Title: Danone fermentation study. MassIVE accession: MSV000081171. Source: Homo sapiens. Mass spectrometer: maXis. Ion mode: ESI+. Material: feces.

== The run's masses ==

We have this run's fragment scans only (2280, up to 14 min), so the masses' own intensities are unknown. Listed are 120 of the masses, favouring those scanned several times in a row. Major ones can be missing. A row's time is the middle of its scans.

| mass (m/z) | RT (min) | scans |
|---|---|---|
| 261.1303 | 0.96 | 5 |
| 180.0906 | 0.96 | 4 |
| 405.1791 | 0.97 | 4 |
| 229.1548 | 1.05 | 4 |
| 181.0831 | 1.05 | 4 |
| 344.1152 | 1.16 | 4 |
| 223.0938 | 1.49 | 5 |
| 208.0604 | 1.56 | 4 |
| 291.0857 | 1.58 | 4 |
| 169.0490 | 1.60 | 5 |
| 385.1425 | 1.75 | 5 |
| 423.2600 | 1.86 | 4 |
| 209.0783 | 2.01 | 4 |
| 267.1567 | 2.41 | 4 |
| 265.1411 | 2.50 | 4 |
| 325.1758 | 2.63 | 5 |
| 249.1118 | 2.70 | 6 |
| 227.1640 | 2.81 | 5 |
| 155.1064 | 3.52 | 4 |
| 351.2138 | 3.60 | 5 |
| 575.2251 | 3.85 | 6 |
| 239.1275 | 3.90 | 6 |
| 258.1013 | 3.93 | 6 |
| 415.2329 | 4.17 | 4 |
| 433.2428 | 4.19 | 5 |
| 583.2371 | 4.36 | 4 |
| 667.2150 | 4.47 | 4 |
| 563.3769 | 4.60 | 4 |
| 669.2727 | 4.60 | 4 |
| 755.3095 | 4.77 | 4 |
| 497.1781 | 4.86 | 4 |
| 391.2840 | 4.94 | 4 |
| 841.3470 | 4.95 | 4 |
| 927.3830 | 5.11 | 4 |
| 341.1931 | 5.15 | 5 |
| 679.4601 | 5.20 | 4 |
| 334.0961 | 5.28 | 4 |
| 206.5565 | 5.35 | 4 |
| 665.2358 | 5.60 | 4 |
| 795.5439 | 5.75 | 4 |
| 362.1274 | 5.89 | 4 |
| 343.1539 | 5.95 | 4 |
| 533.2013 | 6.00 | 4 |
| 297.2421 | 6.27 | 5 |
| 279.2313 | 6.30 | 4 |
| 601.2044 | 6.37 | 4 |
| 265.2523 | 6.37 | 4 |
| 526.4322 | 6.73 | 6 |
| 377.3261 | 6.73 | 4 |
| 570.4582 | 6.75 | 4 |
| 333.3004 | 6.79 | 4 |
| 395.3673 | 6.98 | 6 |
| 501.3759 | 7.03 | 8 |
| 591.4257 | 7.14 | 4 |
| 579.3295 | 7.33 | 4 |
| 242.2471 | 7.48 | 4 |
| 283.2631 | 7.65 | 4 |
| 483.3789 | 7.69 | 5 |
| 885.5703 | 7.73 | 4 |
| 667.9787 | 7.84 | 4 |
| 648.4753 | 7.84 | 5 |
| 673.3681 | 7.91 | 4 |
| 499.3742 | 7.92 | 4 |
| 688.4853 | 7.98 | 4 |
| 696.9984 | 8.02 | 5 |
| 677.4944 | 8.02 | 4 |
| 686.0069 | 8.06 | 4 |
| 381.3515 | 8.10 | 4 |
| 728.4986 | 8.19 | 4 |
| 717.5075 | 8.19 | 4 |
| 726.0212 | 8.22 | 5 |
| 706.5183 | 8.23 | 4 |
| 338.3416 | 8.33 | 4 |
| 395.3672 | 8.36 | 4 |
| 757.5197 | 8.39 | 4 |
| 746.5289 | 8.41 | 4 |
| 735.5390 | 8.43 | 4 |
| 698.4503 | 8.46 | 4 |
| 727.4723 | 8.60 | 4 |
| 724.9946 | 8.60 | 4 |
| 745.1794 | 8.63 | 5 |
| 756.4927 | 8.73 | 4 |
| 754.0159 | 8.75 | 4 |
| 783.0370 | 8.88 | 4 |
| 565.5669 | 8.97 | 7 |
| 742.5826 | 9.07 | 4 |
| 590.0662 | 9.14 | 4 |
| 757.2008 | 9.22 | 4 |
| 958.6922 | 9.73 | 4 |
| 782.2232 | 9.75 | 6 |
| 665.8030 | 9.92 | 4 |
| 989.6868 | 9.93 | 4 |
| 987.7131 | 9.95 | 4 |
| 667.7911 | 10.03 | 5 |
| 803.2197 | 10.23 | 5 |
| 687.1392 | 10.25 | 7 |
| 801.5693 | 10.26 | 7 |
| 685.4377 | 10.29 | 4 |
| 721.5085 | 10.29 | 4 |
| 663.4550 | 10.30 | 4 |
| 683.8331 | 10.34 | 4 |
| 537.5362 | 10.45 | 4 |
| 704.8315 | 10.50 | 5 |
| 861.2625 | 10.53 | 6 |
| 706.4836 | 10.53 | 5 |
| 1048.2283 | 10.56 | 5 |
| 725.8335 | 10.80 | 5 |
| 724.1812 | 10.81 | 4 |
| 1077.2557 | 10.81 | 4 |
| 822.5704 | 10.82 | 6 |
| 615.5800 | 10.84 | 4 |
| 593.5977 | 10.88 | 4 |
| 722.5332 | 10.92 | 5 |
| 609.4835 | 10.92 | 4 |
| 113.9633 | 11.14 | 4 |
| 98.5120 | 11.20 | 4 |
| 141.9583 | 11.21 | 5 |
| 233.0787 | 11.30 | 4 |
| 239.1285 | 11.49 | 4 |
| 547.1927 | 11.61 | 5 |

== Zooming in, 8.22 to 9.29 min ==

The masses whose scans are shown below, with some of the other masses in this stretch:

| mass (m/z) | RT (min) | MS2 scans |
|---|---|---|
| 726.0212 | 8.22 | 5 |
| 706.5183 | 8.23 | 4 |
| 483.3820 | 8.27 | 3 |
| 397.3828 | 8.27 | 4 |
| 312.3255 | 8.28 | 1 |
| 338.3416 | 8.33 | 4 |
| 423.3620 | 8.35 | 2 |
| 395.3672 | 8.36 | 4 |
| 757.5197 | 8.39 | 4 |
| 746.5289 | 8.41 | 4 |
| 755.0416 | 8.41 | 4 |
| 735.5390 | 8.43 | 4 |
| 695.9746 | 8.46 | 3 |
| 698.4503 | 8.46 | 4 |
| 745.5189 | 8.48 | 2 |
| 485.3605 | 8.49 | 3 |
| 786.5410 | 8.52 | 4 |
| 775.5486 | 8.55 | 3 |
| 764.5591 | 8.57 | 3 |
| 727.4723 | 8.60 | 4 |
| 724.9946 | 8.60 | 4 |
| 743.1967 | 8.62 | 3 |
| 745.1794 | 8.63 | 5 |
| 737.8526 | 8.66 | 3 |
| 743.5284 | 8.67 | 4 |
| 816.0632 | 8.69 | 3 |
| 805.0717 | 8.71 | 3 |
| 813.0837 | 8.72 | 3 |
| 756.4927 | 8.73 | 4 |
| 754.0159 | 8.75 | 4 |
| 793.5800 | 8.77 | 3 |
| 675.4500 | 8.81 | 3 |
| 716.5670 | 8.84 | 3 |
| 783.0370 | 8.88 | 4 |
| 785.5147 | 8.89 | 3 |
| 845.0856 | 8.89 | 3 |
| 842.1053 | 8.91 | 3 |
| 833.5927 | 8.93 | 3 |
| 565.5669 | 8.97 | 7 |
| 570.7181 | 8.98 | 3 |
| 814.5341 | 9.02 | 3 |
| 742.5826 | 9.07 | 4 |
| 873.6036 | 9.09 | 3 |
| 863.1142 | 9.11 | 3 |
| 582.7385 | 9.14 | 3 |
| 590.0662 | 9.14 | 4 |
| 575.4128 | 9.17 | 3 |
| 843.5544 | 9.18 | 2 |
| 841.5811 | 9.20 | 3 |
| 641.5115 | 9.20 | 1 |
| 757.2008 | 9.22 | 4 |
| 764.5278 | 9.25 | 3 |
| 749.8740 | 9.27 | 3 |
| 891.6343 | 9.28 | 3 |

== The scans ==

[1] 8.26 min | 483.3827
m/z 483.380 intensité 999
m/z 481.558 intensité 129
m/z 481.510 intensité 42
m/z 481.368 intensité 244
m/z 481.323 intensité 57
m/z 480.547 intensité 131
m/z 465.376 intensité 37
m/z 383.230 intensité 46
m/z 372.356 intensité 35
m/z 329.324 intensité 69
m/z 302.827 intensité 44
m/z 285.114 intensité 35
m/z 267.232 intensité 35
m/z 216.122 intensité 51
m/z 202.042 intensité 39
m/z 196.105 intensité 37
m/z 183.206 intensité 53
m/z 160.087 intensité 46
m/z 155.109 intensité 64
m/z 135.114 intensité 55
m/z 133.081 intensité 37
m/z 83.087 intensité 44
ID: Best ion formula, uncertain: C32H51O3+. A better scan would help confirm this.

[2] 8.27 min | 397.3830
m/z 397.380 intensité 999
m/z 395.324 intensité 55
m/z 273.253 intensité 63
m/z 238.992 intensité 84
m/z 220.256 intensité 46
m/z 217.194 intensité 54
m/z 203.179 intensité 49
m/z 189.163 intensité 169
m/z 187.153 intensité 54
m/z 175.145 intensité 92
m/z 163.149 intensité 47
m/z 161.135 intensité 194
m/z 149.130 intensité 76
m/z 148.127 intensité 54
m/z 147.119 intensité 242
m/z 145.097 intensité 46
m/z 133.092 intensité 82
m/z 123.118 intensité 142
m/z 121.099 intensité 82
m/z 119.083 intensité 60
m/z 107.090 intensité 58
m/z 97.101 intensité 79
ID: Composition C29H49+; not identified further.

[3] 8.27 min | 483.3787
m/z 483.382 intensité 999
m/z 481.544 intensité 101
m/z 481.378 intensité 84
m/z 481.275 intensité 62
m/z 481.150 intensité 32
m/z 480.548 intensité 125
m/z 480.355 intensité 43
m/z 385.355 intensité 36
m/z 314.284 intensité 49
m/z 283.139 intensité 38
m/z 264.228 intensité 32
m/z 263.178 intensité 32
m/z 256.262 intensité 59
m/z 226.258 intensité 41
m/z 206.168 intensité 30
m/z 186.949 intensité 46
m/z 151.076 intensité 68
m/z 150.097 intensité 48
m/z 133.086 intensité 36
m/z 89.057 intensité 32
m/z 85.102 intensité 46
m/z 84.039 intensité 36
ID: Low-mass fragments fit 133.086 C6H13O3+, 85.102 C6H13+.

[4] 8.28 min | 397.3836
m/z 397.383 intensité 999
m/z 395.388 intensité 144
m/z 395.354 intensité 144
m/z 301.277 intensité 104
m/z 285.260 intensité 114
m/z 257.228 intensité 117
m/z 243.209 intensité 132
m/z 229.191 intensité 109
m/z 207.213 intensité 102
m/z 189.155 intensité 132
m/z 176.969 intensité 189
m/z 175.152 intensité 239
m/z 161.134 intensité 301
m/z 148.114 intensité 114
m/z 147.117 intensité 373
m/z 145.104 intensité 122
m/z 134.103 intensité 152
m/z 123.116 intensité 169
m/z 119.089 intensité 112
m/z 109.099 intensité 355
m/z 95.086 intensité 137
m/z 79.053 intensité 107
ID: Best ion formula, uncertain: C29H49+.

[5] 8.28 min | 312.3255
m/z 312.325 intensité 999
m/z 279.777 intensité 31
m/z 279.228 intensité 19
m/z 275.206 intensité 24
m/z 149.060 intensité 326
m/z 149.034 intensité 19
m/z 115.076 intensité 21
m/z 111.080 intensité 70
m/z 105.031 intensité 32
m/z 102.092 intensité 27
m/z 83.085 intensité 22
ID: Best ion formula, uncertain: C20H42NO+. A better scan would help confirm this.

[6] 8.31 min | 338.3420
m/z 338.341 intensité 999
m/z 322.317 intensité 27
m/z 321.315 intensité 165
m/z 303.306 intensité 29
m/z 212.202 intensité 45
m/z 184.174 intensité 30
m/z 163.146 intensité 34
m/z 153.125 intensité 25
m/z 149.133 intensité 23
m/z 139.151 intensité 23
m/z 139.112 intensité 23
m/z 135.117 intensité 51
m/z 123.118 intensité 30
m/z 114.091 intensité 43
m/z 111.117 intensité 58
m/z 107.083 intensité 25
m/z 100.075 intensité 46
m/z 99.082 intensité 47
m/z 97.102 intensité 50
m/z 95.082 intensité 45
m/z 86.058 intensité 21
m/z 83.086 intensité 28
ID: Composition C22H44NO+; not identified further. A better scan would help confirm this.

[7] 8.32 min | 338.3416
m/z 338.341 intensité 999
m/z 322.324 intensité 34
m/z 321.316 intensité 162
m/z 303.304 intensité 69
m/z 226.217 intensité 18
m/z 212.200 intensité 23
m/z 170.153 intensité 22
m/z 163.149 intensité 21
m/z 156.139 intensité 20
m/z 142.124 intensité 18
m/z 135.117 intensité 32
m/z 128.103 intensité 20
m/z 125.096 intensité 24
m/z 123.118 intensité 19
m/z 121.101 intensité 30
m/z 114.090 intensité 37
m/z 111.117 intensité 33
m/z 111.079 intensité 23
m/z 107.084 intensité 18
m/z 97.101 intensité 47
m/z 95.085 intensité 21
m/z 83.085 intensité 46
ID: A weak lead: FA 22:1 amide, C22H43NO, [M+H]+. Estimated probability 0.50.
Peak formulas, by exact mass:
- 338.341 C22H44NO+ (precursor)
- 321.316 C22H41O+ (loss of NH3)
- 303.304 C22H39+ (loss of H2O + NH3)
- 226.217 C14H28NO+
- 212.200 C13H26NO+
- 170.153 C10H20NO+
- 135.117 C10H15+
- 125.096 C8H13O+
- 121.101 C9H13+
- 111.117 C8H15+
- 111.079 C7H11O+
- 97.101 C7H13+
- 95.085 C7H11+
- 83.085 C6H11+

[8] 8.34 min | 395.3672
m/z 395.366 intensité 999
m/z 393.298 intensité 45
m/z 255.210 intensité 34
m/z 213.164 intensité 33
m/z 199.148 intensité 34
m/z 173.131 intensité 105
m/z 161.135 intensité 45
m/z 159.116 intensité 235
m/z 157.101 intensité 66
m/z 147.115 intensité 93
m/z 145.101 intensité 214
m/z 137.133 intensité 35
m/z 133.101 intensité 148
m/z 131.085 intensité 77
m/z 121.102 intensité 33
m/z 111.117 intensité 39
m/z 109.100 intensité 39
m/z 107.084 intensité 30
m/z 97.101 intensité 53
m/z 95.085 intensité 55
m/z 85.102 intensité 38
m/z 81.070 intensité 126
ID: Best ion formula, uncertain: C29H47+. Estimated probability 0.88. Class: Steroids and steroid derivatives.
Candidates, with the chance of each:
- Ikshusterol, CCC(CCC(C)C1CCC2C3C(O)C=C4CC(O)CCC4(C)C3CCC12C)C(C)C as [M+H-2H2O]+ 0.19
- Stigmast-4-ene-3,6-diol, CCC(CCC(C)C1CCC2C3CC(O)C4=CC(O)CCC4(C)C3CCC12C)C(C)C as [M+H-2H2O]+ 0.04
- CCC(CCC(C)C1CCC2C3C=CC4=CC=CCC4(C)C3CCC12C)C(C)C as [M+H]+ 0.04
- not listed 0.73
Peak formulas, by exact mass:
- 395.366 C29H47+ (precursor)
- 255.210 C19H27+
- 213.164 C16H21+
- 199.148 C15H19+
- 173.131 C13H17+
- 159.116 C12H15+
- 157.101 C12H13+
- 145.101 C11H13+
- 137.133 C10H17+
- 133.101 C10H13+
- 131.085 C10H11+
- 111.117 C8H15+
- 109.100 C8H13+
- 97.101 C7H13+
- 95.085 C7H11+
- 81.070 C6H9+

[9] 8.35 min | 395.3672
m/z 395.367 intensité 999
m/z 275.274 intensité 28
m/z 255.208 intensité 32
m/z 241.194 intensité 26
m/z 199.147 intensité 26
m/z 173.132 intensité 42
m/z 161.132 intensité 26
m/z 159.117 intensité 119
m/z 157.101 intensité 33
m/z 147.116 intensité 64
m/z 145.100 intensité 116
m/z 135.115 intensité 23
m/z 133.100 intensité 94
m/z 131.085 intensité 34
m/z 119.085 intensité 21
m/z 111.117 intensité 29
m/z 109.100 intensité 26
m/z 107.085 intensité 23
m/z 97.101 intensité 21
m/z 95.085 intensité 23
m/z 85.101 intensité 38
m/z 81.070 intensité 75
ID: Best ion formula, uncertain: C29H47+. Estimated probability 0.88. Class: Steroids and steroid derivatives.
Candidates, with the chance of each:
- Ikshusterol, CCC(CCC(C)C1CCC2C3C(O)C=C4CC(O)CCC4(C)C3CCC12C)C(C)C as [M+H-2H2O]+ 0.19
- Stigmast-4-ene-3,6-diol, CCC(CCC(C)C1CCC2C3CC(O)C4=CC(O)CCC4(C)C3CCC12C)C(C)C as [M+H-2H2O]+ 0.04
- CCC(CCC(C)C1CCC2C3C=CC4=CC=CCC4(C)C3CCC12C)C(C)C as [M+H]+ 0.04
- not listed 0.73
Peak formulas, by exact mass:
- 395.367 C29H47+ (precursor)
- 275.274 C20H35+
- 241.194 C18H25+
- 199.147 C15H19+
- 173.132 C13H17+
- 161.132 C12H17+
- 159.117 C12H15+
- 157.101 C12H13+
- 147.116 C11H15+
- 145.100 C11H13+
- 135.115 C10H15+
- 133.100 C10H13+
- 131.085 C10H11+
- 119.085 C9H11+
- 111.117 C8H15+
- 109.100 C8H13+
- 107.085 C8H11+
- 97.101 C7H13+
- 95.085 C7H11+
- 85.101 C6H13+
- 81.070 C6H9+

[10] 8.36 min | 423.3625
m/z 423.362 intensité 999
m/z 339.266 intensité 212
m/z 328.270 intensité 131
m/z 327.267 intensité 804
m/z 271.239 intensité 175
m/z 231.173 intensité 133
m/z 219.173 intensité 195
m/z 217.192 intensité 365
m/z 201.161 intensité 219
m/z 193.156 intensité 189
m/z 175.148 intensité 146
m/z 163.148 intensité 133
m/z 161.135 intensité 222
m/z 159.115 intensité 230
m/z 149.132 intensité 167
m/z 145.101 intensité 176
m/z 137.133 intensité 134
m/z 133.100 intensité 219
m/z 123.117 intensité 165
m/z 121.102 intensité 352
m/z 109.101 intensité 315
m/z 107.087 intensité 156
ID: C30H47O+; most likely C30H46O as [M+H]+. No structure assigned. Estimated probability 0.80.
Peak formulas, by exact mass:
- 423.362 C30H47O+ (precursor)
- 339.266 C24H35O+ (loss of C6H12)
- 327.267 C23H35O+ (loss of C7H12)
- 231.173 C16H23O+
- 219.173 C15H23O+
- 175.148 C13H19+
- 163.148 C12H19+
- 149.132 C11H17+
- 145.101 C11H13+
- 137.133 C10H17+
- 133.100 C10H13+
- 123.117 C9H15+
- 121.102 C9H13+
- 109.101 C8H13+

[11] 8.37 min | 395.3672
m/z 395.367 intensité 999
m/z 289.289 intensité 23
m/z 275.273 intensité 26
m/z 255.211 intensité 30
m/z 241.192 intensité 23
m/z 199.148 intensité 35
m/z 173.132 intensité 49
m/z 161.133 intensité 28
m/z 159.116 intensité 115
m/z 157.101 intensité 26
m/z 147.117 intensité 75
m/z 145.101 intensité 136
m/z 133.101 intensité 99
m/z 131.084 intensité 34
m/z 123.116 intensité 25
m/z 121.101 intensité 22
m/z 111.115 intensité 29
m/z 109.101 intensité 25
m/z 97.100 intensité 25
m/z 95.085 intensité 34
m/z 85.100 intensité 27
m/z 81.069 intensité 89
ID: Best ion formula, uncertain: C29H47+. Estimated probability 0.88.
Candidates, with the chance of each:
- Ikshusterol, CCC(CCC(C)C1CCC2C3C(O)C=C4CC(O)CCC4(C)C3CCC12C)C(C)C as [M+H-2H2O]+ 0.19
- Stigmast-4-ene-3,6-diol, CCC(CCC(C)C1CCC2C3CC(O)C4=CC(O)CCC4(C)C3CCC12C)C(C)C as [M+H-2H2O]+ 0.04
- CCC(CCC(C)C1CCC2C3C=CC4=CC=CCC4(C)C3CCC12C)C(C)C as [M+H]+ 0.04
- not listed 0.73
Peak formulas, by exact mass:
- 395.367 C29H47+ (precursor)
- 289.289 C21H37+
- 275.273 C20H35+
- 255.211 C19H27+
- 199.148 C15H19+
- 173.132 C13H17+
- 161.133 C12H17+
- 159.116 C12H15+
- 157.101 C12H13+
- 147.117 C11H15+
- 145.101 C11H13+
- 133.101 C10H13+
- 123.116 C9H15+
- 121.101 C9H13+
- 109.101 C8H13+
- 97.100 C7H13+
- 95.085 C7H11+
- 85.100 C6H13+
- 81.069 C6H9+

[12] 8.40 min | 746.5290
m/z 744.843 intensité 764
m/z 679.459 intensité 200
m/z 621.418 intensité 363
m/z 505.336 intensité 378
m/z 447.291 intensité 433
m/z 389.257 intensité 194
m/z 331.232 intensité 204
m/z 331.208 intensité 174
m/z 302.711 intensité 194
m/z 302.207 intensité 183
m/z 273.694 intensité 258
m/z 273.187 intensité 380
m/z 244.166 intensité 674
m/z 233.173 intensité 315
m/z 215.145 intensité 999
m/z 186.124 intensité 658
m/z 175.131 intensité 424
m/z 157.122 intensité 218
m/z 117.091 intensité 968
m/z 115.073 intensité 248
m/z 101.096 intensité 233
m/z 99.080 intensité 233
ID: Low-mass fragments fit 117.091 C6H13O2+, 101.096 C6H13O+, 99.080 C6H11O+.

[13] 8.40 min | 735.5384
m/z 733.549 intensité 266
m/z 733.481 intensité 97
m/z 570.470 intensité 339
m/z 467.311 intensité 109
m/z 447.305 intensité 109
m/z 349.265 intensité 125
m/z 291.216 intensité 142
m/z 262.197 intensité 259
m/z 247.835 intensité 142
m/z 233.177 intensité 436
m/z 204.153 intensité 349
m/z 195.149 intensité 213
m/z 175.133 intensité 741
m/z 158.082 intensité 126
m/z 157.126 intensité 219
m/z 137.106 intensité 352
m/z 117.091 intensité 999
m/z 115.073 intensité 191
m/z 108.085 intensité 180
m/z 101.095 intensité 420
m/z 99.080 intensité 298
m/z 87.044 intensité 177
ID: Low-mass fragments fit 158.082 C7H12NO3+, 137.106 C8H13N2+, 87.044 C4H7O2+.

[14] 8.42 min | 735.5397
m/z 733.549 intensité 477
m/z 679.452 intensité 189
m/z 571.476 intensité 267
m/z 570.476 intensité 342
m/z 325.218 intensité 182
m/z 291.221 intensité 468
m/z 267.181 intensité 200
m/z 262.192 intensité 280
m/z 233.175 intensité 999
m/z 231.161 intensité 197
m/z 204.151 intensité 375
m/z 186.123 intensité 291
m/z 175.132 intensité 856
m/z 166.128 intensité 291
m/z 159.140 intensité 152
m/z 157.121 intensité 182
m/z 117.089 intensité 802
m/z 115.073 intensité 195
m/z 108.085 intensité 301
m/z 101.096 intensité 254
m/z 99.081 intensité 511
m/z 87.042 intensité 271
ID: Low-mass fragments fit 101.096 C6H13O+.

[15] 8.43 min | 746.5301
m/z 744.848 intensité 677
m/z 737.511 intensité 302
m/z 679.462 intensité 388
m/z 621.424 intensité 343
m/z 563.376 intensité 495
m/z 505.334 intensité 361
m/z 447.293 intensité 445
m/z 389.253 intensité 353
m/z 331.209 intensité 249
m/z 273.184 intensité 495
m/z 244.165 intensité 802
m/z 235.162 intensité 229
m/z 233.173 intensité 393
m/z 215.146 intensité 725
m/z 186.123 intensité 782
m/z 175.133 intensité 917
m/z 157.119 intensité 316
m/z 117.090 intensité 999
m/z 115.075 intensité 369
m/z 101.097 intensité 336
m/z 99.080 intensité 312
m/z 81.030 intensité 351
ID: Low-mass fragments fit 115.075 C6H11O2+, 99.080 C6H11O+.

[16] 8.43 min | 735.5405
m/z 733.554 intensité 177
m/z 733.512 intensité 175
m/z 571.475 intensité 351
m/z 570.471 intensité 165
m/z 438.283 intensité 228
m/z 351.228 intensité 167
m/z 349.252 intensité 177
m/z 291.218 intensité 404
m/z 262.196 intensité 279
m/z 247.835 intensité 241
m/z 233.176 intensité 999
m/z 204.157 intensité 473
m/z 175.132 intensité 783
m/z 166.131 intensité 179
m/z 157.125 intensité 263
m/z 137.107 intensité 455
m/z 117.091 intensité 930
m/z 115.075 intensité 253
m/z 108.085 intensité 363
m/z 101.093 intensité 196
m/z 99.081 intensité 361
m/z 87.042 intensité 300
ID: Low-mass fragments fit 137.107 C8H13N2+, 117.091 C6H13O2+, 99.081 C6H11O+.

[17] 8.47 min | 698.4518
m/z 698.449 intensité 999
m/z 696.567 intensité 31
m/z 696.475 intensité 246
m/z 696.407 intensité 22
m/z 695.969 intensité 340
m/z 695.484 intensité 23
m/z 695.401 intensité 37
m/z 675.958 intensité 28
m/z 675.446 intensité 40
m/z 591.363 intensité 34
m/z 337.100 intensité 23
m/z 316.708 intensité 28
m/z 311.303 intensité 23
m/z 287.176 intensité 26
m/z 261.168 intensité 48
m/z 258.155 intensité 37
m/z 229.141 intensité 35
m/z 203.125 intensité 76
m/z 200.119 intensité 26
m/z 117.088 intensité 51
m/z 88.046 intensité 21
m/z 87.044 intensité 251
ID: Low-mass fragments fit 87.044 C4H7O2+.

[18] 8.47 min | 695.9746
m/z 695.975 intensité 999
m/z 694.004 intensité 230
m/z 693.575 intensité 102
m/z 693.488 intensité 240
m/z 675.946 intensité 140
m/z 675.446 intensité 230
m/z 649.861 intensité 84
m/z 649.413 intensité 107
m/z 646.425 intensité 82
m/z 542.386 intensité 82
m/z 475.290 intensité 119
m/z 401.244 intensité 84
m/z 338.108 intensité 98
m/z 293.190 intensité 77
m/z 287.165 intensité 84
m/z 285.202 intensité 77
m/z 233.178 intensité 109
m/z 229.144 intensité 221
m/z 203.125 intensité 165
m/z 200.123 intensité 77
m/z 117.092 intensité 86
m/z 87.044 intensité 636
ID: Low-mass fragments fit 117.092 C6H13O2+, 87.044 C4H7O2+.

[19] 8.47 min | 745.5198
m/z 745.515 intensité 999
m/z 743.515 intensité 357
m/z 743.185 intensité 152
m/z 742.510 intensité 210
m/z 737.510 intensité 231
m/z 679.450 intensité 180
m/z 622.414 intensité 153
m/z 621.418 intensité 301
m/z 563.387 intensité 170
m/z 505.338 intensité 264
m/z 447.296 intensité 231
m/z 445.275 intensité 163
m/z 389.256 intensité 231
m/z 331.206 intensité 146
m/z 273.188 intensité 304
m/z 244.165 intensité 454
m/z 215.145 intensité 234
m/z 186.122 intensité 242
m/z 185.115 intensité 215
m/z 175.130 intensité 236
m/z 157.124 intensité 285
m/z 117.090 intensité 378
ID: Unknown.

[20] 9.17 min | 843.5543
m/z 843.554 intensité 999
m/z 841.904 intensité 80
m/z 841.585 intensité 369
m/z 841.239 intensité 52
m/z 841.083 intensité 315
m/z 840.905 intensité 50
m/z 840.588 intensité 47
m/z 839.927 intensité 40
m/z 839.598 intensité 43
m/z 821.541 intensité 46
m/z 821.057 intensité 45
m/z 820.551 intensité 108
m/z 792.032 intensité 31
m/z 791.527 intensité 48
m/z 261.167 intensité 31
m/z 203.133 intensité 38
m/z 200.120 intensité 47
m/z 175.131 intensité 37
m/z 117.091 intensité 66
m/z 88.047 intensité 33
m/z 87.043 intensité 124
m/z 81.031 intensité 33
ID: Low-mass fragments fit 117.091 C6H13O2+, 87.043 C4H7O2+.

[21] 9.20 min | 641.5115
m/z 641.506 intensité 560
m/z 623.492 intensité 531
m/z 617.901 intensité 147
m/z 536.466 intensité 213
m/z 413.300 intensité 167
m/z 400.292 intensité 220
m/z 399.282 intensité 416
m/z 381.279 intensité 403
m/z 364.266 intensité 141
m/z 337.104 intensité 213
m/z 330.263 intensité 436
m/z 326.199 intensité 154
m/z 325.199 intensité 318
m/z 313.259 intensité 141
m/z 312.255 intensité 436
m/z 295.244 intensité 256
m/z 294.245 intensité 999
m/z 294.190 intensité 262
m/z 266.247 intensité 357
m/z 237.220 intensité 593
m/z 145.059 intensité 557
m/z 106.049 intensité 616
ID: Composition C36H69N2O7+; not identified further. Estimated probability 1.00. Class: Carboxylic acids and derivatives.
Peak formulas, by exact mass:
- 641.506 C36H69N2O7+ (precursor)
- 536.466 C33H62NO4+
- 413.300 C22H41N2O5+
- 330.263 C18H36NO4+
- 326.199 C20H26N2O2+•
- 325.199 C18H29O5+
- 312.255 C21H32N2+•
- 294.190 C13H28NO6+
- 266.247 C17H32NO+
- 237.220 C16H29O+
- 145.059 C5H9N2O3+
- 106.049 C3H8NO3+

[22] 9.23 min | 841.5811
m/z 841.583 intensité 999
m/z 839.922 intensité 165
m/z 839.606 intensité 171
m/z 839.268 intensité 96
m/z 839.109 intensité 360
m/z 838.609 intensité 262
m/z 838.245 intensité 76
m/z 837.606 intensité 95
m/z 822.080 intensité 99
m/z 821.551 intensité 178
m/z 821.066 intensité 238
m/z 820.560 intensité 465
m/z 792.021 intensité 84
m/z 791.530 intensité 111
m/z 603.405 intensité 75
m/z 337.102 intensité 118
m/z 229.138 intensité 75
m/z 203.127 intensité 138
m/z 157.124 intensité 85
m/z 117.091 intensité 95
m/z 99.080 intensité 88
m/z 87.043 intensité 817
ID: Low-mass fragments fit 117.091 C6H13O2+, 87.043 C4H7O2+.

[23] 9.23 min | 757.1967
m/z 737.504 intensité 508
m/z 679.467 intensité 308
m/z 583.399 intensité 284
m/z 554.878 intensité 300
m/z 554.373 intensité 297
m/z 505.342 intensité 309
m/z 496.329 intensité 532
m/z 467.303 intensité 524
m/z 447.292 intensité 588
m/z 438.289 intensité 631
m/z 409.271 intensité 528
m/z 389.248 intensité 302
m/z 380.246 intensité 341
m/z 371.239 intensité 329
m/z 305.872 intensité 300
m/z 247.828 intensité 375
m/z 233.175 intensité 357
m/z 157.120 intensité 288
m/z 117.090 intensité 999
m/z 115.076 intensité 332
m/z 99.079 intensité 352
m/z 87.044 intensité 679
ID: Low-mass fragments fit 115.076 C6H11O2+, 87.044 C4H7O2+.

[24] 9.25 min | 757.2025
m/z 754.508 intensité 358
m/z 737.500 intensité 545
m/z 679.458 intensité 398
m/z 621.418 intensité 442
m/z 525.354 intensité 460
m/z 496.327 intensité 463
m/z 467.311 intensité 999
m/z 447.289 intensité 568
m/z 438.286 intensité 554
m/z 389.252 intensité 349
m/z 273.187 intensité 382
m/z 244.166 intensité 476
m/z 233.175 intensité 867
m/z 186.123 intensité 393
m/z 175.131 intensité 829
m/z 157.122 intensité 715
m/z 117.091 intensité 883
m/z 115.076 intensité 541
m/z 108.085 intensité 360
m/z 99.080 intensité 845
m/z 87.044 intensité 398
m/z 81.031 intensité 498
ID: Low-mass fragments fit 157.122 C9H17O2+, 117.091 C6H13O2+, 87.044 C4H7O2+.

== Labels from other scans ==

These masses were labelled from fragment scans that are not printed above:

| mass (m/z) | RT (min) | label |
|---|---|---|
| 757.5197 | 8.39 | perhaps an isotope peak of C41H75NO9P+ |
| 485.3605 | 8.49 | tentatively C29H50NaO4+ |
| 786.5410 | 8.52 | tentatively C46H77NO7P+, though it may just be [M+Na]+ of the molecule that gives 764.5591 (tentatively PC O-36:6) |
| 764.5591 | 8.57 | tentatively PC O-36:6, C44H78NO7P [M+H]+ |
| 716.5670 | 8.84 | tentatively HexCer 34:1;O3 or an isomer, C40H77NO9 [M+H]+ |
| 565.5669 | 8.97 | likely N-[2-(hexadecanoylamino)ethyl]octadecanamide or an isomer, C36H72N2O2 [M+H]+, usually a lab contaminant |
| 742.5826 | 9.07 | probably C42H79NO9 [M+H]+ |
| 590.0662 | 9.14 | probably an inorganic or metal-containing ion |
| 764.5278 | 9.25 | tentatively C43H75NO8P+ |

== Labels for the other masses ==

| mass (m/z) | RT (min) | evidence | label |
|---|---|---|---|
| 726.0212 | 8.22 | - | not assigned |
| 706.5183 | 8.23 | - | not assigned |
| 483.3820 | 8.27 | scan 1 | tentatively C32H51O3+ |
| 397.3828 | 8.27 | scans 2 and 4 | probably C29H49+ |
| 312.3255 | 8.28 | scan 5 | tentatively C20H42NO+ |
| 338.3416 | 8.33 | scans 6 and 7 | tentatively FA 22:1 amide, C22H43NO [M+H]+, usually a lab contaminant |
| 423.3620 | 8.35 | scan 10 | probably C30H46O [M+H]+ |
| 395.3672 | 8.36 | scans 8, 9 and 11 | tentatively C29H47+ |
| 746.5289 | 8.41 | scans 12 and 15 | not assigned |
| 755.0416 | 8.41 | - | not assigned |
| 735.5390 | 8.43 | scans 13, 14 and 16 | not assigned |
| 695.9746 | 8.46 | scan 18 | not assigned |
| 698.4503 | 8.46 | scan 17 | not assigned |
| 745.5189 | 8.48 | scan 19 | not assigned |
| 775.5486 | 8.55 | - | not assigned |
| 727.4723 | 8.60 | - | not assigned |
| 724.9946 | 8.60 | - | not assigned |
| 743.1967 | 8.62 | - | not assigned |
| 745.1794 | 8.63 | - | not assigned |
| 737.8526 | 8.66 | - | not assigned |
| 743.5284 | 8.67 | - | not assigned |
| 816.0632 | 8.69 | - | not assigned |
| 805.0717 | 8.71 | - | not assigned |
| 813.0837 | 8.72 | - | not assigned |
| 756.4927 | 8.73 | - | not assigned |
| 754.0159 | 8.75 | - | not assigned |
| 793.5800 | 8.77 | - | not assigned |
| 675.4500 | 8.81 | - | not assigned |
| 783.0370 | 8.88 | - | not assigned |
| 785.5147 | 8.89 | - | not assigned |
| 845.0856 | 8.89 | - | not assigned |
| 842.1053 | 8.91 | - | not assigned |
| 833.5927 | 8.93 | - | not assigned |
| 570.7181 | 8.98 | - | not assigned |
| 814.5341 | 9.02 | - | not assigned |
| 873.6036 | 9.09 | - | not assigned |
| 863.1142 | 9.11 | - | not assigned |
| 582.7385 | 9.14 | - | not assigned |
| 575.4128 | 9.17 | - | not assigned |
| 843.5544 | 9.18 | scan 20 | not assigned |
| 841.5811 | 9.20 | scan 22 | not assigned |
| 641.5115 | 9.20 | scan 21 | C36H69N2O7+ |
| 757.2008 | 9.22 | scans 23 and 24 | not assigned |
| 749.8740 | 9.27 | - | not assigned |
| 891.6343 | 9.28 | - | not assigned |